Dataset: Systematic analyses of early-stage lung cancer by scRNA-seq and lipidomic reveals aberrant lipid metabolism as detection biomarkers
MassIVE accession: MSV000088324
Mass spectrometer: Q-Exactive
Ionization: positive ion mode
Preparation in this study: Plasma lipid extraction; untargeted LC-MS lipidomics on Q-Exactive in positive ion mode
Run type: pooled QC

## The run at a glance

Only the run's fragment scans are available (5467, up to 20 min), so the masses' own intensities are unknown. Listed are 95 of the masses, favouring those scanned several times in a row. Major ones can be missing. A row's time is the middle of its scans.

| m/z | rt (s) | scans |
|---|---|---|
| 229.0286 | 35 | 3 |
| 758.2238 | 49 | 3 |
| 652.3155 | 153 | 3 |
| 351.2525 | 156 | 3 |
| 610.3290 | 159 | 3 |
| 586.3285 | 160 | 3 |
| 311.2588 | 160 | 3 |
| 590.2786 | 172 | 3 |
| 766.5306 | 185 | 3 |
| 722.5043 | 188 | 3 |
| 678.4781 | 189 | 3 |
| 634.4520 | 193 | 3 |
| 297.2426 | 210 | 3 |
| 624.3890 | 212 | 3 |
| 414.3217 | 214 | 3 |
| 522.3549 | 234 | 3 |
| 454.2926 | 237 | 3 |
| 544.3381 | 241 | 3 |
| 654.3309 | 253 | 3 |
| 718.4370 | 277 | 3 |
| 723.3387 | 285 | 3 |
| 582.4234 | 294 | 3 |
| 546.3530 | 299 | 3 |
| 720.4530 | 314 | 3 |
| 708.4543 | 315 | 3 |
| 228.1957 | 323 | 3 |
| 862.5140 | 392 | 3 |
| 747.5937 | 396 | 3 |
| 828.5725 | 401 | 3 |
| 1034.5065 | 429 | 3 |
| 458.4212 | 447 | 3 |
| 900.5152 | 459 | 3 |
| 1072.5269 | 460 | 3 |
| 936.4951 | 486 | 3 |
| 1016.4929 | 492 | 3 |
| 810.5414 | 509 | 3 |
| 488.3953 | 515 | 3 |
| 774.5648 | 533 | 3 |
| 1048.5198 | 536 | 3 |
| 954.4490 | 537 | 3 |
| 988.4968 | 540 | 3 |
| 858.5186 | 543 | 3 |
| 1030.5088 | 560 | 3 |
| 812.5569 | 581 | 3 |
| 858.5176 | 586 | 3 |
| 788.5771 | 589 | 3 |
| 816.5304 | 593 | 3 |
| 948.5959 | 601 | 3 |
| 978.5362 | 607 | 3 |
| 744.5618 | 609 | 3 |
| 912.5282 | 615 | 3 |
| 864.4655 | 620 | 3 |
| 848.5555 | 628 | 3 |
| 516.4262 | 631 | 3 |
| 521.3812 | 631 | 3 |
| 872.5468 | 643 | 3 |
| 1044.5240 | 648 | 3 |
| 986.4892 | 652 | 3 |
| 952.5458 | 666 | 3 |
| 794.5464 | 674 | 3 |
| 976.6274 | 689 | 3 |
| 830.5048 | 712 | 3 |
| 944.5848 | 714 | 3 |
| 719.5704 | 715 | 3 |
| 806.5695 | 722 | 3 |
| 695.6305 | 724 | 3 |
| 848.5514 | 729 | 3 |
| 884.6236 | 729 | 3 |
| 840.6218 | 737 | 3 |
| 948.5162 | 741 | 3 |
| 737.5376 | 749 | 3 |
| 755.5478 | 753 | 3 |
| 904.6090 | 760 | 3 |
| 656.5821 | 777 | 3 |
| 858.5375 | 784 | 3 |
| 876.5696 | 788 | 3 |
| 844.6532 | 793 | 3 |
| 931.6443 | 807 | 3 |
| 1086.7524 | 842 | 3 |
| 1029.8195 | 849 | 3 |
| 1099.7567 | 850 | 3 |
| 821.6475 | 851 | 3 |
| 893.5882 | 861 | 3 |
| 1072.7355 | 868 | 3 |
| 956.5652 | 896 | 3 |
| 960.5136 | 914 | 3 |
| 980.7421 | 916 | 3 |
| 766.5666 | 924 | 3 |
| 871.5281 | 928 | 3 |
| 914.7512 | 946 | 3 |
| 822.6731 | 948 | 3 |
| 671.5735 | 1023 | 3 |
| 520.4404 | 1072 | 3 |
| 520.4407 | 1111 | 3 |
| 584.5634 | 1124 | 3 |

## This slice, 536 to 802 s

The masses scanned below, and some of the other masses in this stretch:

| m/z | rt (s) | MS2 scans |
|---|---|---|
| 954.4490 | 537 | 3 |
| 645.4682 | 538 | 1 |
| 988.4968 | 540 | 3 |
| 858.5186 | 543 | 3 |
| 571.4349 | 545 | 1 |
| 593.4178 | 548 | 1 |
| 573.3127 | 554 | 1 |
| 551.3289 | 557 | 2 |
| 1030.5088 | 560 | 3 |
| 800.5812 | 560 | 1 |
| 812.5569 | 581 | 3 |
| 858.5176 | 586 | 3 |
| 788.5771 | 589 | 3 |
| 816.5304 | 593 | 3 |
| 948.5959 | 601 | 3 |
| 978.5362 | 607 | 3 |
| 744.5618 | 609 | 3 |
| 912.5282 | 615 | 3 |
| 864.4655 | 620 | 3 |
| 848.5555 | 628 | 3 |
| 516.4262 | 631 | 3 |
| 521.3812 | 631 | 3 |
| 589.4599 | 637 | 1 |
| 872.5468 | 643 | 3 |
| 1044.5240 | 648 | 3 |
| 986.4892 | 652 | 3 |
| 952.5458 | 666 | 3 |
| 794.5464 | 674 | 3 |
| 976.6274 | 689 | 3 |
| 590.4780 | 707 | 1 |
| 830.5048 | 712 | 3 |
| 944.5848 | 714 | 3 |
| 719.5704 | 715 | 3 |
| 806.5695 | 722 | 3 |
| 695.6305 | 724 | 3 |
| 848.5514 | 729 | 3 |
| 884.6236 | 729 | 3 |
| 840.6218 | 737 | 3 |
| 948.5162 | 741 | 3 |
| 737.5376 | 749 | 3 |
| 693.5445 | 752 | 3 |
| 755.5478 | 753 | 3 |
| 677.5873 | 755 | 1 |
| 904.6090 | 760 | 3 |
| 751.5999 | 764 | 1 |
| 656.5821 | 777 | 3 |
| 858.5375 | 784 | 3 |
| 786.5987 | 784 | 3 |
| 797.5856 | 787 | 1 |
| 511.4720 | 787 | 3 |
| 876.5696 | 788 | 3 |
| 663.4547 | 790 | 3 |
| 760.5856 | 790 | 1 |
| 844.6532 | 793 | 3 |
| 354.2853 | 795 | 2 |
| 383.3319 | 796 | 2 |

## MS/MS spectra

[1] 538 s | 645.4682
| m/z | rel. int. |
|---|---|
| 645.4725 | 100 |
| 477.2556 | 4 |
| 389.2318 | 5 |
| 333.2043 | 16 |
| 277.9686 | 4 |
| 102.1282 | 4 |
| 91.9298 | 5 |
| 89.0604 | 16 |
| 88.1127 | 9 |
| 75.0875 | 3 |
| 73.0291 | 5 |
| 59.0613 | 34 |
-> Fragments with one fitting formula: 102.1282 C6H16N+, 89.0604 C4H9O2+, 88.1127 C5H14N+, 73.0291 C3H5O2+, 59.0613 C2H7N2+. Commonly read as 89.0604 (polyethylene glycol unit), though other structures fit.

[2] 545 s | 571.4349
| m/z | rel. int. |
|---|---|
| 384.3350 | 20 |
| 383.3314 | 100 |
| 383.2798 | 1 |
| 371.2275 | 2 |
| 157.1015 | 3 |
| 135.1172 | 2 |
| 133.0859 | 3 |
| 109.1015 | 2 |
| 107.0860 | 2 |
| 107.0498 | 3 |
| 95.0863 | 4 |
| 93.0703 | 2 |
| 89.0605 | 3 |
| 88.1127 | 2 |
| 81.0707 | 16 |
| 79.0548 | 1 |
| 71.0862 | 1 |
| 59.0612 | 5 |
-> Best ion formula, uncertain: C36H59O5+.
Assigned peaks: 383.3314 C27H43O+; 95.0863 C7H11+; 81.0707 C6H9+
Possible structures for C36H58O5 [M+H]+ (probability): CC(C)CCCC(C)C1CCC2C3C(=O)C=C4CC(OC(=O)CCCCCCCC(=O)O)CCC4(C)C3CCC12C 0.46; something else 0.54

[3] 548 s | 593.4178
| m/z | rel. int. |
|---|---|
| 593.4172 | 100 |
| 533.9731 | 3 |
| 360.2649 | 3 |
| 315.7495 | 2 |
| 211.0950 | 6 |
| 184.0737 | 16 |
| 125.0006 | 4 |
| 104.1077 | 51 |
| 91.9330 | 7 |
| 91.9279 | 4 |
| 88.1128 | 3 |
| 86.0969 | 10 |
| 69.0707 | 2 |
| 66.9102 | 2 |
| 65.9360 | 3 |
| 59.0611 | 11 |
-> Fragments with one fitting formula: 104.1077 C5H14NO+, 88.1128 C5H14N+, 86.0969 C5H12N+, 59.0611 C2H7N2+. Commonly read as 104.1077 (choline), though other structures fit.

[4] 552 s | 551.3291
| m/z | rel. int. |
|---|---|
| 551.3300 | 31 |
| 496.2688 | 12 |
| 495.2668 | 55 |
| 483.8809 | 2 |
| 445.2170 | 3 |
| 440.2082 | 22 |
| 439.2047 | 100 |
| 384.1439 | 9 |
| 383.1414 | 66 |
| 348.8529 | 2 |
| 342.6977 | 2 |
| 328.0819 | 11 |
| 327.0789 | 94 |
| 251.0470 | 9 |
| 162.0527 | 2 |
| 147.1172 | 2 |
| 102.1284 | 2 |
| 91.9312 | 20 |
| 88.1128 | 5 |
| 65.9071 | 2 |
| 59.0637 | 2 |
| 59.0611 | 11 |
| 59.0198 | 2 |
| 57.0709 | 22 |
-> [M+H]+ of C34H47O4P; best candidate, uncertain: bis(2,4-ditert-butylphenyl) phenyl phosphate, CC(C)(C)c1ccc(OP(=O)(Oc2ccccc2)Oc2ccc(C(C)(C)C)cc2C(C)(C)C)c(C(C)(C)C)c1. Likely class: Organic phosphoric acids and derivatives.
Assigned peaks: 551.3300 C34H48O4P+ precursor; 495.2668 C30H40O4P+; 439.2047 C26H32O4P+; 383.1414 C22H24O4P+; 327.0789 C18H16O4P+; 251.0470 C12H12O4P+; 57.0709 C4H9+
Possible structures for C34H47O4P [M+H]+ (probability): bis(2,4-ditert-butylphenyl) phenyl phosphate, CC(C)(C)c1ccc(OP(=O)(Oc2ccccc2)Oc2ccc(C(C)(C)C)cc2C(C)(C)C)c(C(C)(C)C)c1 0.69; something else 0.31

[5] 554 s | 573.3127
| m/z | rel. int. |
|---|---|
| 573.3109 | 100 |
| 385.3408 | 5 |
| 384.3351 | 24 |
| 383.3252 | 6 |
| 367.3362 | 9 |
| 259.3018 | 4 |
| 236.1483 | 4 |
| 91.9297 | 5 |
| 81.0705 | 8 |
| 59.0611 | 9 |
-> Comes out with scan 4, and together they fit one molecule, C34H47O4P, as [M+H]+ there and [M+Na]+ here. So this ion is probably C34H47NaO4P+.

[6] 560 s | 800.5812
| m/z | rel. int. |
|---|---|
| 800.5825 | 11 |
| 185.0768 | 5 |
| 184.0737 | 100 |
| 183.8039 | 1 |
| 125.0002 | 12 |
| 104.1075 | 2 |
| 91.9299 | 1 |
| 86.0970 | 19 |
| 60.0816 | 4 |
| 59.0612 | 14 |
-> Best ion formula, uncertain: C44H83NO9P+. Likely class: Glycerophospholipids.
Assigned peaks: 800.5825 C44H83NO9P+ precursor; 125.0002 C2H6O4P+; 86.0970 C5H12N+; 60.0816 C3H10N+

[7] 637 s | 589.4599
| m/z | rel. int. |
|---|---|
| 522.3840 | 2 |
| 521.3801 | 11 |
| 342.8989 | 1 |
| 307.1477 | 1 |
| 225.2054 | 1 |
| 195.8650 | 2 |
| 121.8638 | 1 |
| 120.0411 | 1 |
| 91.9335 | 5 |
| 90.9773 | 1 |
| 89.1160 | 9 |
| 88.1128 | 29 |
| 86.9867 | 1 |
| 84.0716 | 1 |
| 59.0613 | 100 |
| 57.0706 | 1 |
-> Fragments with one fitting formula: 88.1128 C5H14N+, 59.0613 C2H7N2+.

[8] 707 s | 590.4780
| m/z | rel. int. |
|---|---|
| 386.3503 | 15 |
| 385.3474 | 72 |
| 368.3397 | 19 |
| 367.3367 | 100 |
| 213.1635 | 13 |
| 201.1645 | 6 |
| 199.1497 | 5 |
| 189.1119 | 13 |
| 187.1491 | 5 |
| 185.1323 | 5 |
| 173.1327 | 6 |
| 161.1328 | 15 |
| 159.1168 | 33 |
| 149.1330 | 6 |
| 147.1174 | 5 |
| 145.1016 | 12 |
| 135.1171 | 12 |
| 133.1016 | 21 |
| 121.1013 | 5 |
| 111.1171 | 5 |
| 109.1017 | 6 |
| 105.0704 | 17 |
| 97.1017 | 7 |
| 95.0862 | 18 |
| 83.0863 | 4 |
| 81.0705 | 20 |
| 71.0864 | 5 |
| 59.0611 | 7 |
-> Fragments with one fitting formula: 149.1330 C11H17+, 147.1174 C11H15+, 145.1016 C11H13+, 135.1171 C10H15+, 133.1016 C10H13+, 111.1171 C8H15+, 109.1017 C8H13+, 105.0704 C8H9+, 97.1017 C7H13+, 95.0862 C7H11+, 81.0705 C6H9+, 59.0611 C2H7N2+.

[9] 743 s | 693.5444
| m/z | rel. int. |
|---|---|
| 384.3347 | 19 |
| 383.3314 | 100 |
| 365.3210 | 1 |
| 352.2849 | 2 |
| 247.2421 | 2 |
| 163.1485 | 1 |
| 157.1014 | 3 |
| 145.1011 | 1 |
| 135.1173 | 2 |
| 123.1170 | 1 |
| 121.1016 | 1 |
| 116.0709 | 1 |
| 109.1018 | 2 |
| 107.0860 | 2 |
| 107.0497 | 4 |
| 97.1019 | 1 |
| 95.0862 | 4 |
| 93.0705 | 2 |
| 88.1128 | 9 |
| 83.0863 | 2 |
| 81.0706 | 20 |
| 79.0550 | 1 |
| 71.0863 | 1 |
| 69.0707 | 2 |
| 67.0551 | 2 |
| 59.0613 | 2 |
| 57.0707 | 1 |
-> Fragments with one fitting formula: 88.1128 C5H14N+, 81.0706 C6H9+.

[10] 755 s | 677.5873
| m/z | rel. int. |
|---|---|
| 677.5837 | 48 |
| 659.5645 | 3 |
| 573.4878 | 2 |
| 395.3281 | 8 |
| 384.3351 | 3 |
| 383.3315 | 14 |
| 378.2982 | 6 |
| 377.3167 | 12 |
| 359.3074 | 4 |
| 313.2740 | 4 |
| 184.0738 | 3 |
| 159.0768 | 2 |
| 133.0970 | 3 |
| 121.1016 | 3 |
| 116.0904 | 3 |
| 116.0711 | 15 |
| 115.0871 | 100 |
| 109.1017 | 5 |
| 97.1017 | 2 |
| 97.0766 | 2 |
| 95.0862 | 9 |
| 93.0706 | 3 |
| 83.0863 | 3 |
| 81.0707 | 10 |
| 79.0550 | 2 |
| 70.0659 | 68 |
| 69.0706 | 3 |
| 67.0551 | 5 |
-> Fragments with one fitting formula: 116.0711 C5H10NO2+, 115.0871 C5H11N2O+, 95.0862 C7H11+, 81.0707 C6H9+, 70.0659 C4H8N+. Commonly read as 70.0659 (proline immonium), though other structures fit.

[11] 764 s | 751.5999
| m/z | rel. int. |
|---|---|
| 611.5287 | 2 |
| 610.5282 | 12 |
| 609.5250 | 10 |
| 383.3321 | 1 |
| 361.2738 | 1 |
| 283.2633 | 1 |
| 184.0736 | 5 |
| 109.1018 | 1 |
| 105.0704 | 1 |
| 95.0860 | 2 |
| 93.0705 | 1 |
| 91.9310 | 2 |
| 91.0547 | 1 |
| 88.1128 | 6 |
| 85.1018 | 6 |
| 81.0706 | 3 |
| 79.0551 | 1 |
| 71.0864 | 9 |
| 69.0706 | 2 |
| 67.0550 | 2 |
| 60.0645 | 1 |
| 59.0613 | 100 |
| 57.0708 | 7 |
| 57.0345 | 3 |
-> Fragments with one fitting formula: 88.1128 C5H14N+, 85.1018 C6H13+, 71.0864 C5H11+, 59.0613 C2H7N2+, 57.0708 C4H9+.

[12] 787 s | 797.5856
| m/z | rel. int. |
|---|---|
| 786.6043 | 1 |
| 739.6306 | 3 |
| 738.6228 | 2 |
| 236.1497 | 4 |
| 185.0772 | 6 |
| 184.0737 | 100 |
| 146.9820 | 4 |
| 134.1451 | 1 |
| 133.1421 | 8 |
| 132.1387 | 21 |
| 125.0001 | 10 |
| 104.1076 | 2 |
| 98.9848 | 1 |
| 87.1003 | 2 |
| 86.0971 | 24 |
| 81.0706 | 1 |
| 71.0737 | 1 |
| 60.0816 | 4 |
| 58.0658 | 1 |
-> Best ion formula, uncertain: C44H82N2O8P+. This ion alone may not settle the call.
Assigned peaks: 236.1497 C10H22NO5+; 132.1387 C7H18NO+; 125.0001 C2H6O4P+; 86.0971 C5H12N+

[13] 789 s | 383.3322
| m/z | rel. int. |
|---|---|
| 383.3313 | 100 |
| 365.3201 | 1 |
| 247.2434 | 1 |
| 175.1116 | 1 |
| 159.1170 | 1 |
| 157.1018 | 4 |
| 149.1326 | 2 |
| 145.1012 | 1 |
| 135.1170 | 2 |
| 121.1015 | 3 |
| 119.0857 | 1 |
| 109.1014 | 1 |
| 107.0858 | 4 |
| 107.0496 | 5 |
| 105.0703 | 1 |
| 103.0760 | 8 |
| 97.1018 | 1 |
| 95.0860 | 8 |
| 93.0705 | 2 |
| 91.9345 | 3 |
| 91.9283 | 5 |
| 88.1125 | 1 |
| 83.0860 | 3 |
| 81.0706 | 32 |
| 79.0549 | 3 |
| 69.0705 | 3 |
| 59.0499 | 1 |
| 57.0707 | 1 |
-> Best ion formula, uncertain: C27H43O+. This ion alone may not settle the call.
Assigned peaks: 383.3313 C27H43O+ precursor; 247.2434 C18H31+; 159.1170 C12H15+; 157.1018 C12H13+; 149.1326 C11H17+; 135.1170 C10H15+; 121.1015 C9H13+; 119.0857 C9H11+; 109.1014 C8H13+; 107.0858 C8H11+; 107.0496 C7H7O+; 95.0860 C7H11+; 93.0705 C7H9+; 83.0860 C6H11+; 81.0706 C6H9+; 79.0549 C6H7+; 69.0705 C5H9+; 59.0499 C3H7O+; 57.0707 C4H9+

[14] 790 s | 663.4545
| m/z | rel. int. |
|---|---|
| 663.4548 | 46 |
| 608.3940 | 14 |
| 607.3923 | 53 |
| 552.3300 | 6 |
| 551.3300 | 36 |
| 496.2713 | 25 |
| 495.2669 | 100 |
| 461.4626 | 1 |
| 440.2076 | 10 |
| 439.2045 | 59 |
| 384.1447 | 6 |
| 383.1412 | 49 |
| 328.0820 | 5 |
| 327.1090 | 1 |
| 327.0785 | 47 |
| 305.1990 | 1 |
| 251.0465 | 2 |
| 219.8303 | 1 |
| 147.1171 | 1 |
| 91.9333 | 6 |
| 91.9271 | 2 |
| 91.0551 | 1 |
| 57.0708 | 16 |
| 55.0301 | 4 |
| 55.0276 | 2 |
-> [M+H]+ of Tris(2,4-di-tert-butylphenyl)phosphate (C42H63O4P); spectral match. CC(C)(C)c1cc(C(C)(C)C)ccc1OP(=O)(Oc1ccc(C(C)(C)C)cc1C(C)(C)C)Oc1ccc(C(C)(C)C)cc1C(C)(C)C.
Assigned peaks: 663.4548 C42H64O4P+ precursor; 607.3923 C38H56O4P+; 551.3300 C34H48O4P+; 495.2669 C30H40O4P+; 439.2045 C26H32O4P+; 383.1412 C22H24O4P+; 327.0785 C18H16O4P+

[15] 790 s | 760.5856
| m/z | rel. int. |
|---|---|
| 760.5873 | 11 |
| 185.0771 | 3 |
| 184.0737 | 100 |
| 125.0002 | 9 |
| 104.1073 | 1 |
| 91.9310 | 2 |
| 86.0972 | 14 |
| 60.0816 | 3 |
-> Level 3: PC 34:1 | C42H82NO8P | [M+H]+.
Assigned peaks: 760.5873 C42H83NO8P+ precursor; 125.0002 C2H6O4P+; 86.0972 C5H12N+

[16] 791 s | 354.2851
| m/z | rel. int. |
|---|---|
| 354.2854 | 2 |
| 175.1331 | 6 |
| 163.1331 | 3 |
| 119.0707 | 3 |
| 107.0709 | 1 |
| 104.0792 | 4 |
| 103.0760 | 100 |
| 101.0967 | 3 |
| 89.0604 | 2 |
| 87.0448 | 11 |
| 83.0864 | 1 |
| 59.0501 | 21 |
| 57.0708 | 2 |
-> Likely formula C17H36O6 ([M+NH4]+, ion C17H40NO6+). Likely class: Organooxygen compounds.
Assigned peaks: 354.2854 C17H40NO6+ precursor; 175.1331 C9H19O3+; 103.0760 C5H11O2+; 87.0448 C4H7O2+; 59.0501 C3H7O+
Possible structures for C17H36O6 [M+NH4]+ (probability): CCCCOCCOCCOCOCCOCCOCCCC 0.42; something else 0.58

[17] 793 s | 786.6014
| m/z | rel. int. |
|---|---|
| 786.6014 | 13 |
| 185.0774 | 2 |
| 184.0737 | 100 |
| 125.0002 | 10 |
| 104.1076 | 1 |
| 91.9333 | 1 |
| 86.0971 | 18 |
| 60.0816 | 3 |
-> Level 3: PC 36:2 | C44H84NO8P | [M+H]+.
Assigned peaks: 786.6014 C44H85NO8P+ precursor; 125.0002 C2H6O4P+; 86.0971 C5H12N+

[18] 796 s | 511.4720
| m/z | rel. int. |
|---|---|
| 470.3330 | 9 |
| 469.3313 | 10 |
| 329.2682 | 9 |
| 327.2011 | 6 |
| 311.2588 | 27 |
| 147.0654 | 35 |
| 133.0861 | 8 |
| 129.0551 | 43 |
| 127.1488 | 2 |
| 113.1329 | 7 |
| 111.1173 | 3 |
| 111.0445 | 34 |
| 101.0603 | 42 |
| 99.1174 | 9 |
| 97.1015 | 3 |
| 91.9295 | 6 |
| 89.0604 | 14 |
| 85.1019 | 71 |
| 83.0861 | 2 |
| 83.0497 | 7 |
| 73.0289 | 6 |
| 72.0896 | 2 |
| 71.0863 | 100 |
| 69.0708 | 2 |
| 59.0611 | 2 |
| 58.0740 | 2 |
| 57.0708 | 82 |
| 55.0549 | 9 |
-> The ion is C32H63O4+. Likely class: Fatty Acyls.
Assigned peaks: 329.2682 C19H37O4+; 311.2588 C19H35O3+; 147.0654 C6H11O4+; 129.0551 C6H9O3+; 113.1329 C8H17+; 111.0445 C6H7O2+; 101.0603 C5H9O2+; 99.1174 C7H15+; 85.1019 C6H13+; 83.0497 C5H7O+; 73.0289 C3H5O2+; 71.0863 C5H11+; 57.0708 C4H9+; 55.0549 C4H7+

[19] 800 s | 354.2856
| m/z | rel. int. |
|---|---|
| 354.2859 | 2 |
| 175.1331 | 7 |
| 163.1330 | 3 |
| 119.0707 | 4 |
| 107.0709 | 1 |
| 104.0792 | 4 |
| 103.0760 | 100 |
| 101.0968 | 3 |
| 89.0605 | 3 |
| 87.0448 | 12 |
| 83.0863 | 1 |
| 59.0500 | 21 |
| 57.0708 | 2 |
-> Likely formula C17H36O6 ([M+NH4]+, ion C17H40NO6+). Likely class: Organooxygen compounds.
Assigned peaks: 354.2859 C17H40NO6+ precursor; 175.1331 C9H19O3+; 103.0760 C5H11O2+; 87.0448 C4H7O2+; 59.0500 C3H7O+
Possible structures for C17H36O6 [M+NH4]+ (probability): CCCCOCCOCCOCOCCOCCOCCCC 0.42; something else 0.58

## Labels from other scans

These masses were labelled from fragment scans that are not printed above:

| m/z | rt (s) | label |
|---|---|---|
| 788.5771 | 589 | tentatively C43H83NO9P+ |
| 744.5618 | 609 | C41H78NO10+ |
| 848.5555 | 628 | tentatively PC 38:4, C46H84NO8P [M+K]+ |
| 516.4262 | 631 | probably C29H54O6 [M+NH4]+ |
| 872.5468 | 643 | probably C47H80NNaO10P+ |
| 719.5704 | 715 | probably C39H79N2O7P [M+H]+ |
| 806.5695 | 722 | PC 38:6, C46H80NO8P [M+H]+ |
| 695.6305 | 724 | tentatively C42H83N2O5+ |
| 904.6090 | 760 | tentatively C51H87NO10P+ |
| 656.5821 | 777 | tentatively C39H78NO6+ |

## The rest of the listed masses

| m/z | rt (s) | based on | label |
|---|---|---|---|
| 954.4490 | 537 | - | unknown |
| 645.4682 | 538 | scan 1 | unknown |
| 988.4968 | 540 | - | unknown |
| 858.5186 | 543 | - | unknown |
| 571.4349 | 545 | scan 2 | tentatively C36H59O5+ |
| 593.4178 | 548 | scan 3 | unknown |
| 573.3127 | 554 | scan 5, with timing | probably [M+Na]+ of the molecule that gives 551.3289 (tentatively bis(2,4-ditert-butylphenyl) phenyl phosphate), usually a lab contaminant |
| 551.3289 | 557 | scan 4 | tentatively bis(2,4-ditert-butylphenyl) phenyl phosphate, C34H47O4P [M+H]+, usually a lab contaminant |
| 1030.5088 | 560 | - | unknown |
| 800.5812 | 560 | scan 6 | tentatively C44H83NO9P+ |
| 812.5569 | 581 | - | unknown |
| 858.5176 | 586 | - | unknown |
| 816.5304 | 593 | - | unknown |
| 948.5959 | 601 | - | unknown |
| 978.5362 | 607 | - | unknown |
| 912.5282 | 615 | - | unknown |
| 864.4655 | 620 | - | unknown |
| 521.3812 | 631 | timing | probably [M+Na]+ of the molecule that gives 516.4262 (C29H54O6) |
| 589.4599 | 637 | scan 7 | unknown |
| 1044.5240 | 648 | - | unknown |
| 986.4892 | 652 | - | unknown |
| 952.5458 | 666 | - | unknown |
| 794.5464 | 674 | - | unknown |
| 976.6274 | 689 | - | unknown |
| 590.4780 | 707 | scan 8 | unknown |
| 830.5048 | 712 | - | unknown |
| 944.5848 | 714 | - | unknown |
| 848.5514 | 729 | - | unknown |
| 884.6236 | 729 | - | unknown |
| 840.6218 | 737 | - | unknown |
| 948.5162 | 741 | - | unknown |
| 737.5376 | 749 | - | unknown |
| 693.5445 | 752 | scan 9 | unknown |
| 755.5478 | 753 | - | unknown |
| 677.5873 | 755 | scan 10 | unknown |
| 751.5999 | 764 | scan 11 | unknown |
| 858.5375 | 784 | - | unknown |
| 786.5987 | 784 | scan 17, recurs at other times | PC 36:2, C44H84NO8P [M+H]+ (perhaps background, or a peak's tail) |
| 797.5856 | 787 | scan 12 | tentatively C44H82N2O8P+ |
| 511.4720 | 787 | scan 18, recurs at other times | C32H63O4+ (perhaps background, or a peak's tail) |
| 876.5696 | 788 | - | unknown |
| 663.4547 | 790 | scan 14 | putatively Tris(2,4-di-tert-butylphenyl)phosphate, C42H63O4P [M+H]+, usually a lab contaminant |
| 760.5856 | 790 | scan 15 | PC 34:1, C42H82NO8P [M+H]+ |
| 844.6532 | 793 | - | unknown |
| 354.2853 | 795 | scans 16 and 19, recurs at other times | probably C17H36O6 [M+NH4]+ (perhaps background, or a peak's tail) |
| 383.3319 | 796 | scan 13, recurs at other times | tentatively C27H43O+ (perhaps background, or a peak's tail) |

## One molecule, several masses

- At 557 s, 2 masses probably come from one molecule, tentatively bis(2,4-ditert-butylphenyl) phenyl phosphate (C34H47O4P), usually a lab contaminant: 551.3289 [M+H]+ and 573.3127 [M+Na]+.
- At 631 s, 2 masses probably come from one molecule, C29H54O6: 516.4262 [M+NH4]+ and 521.3812 [M+Na]+.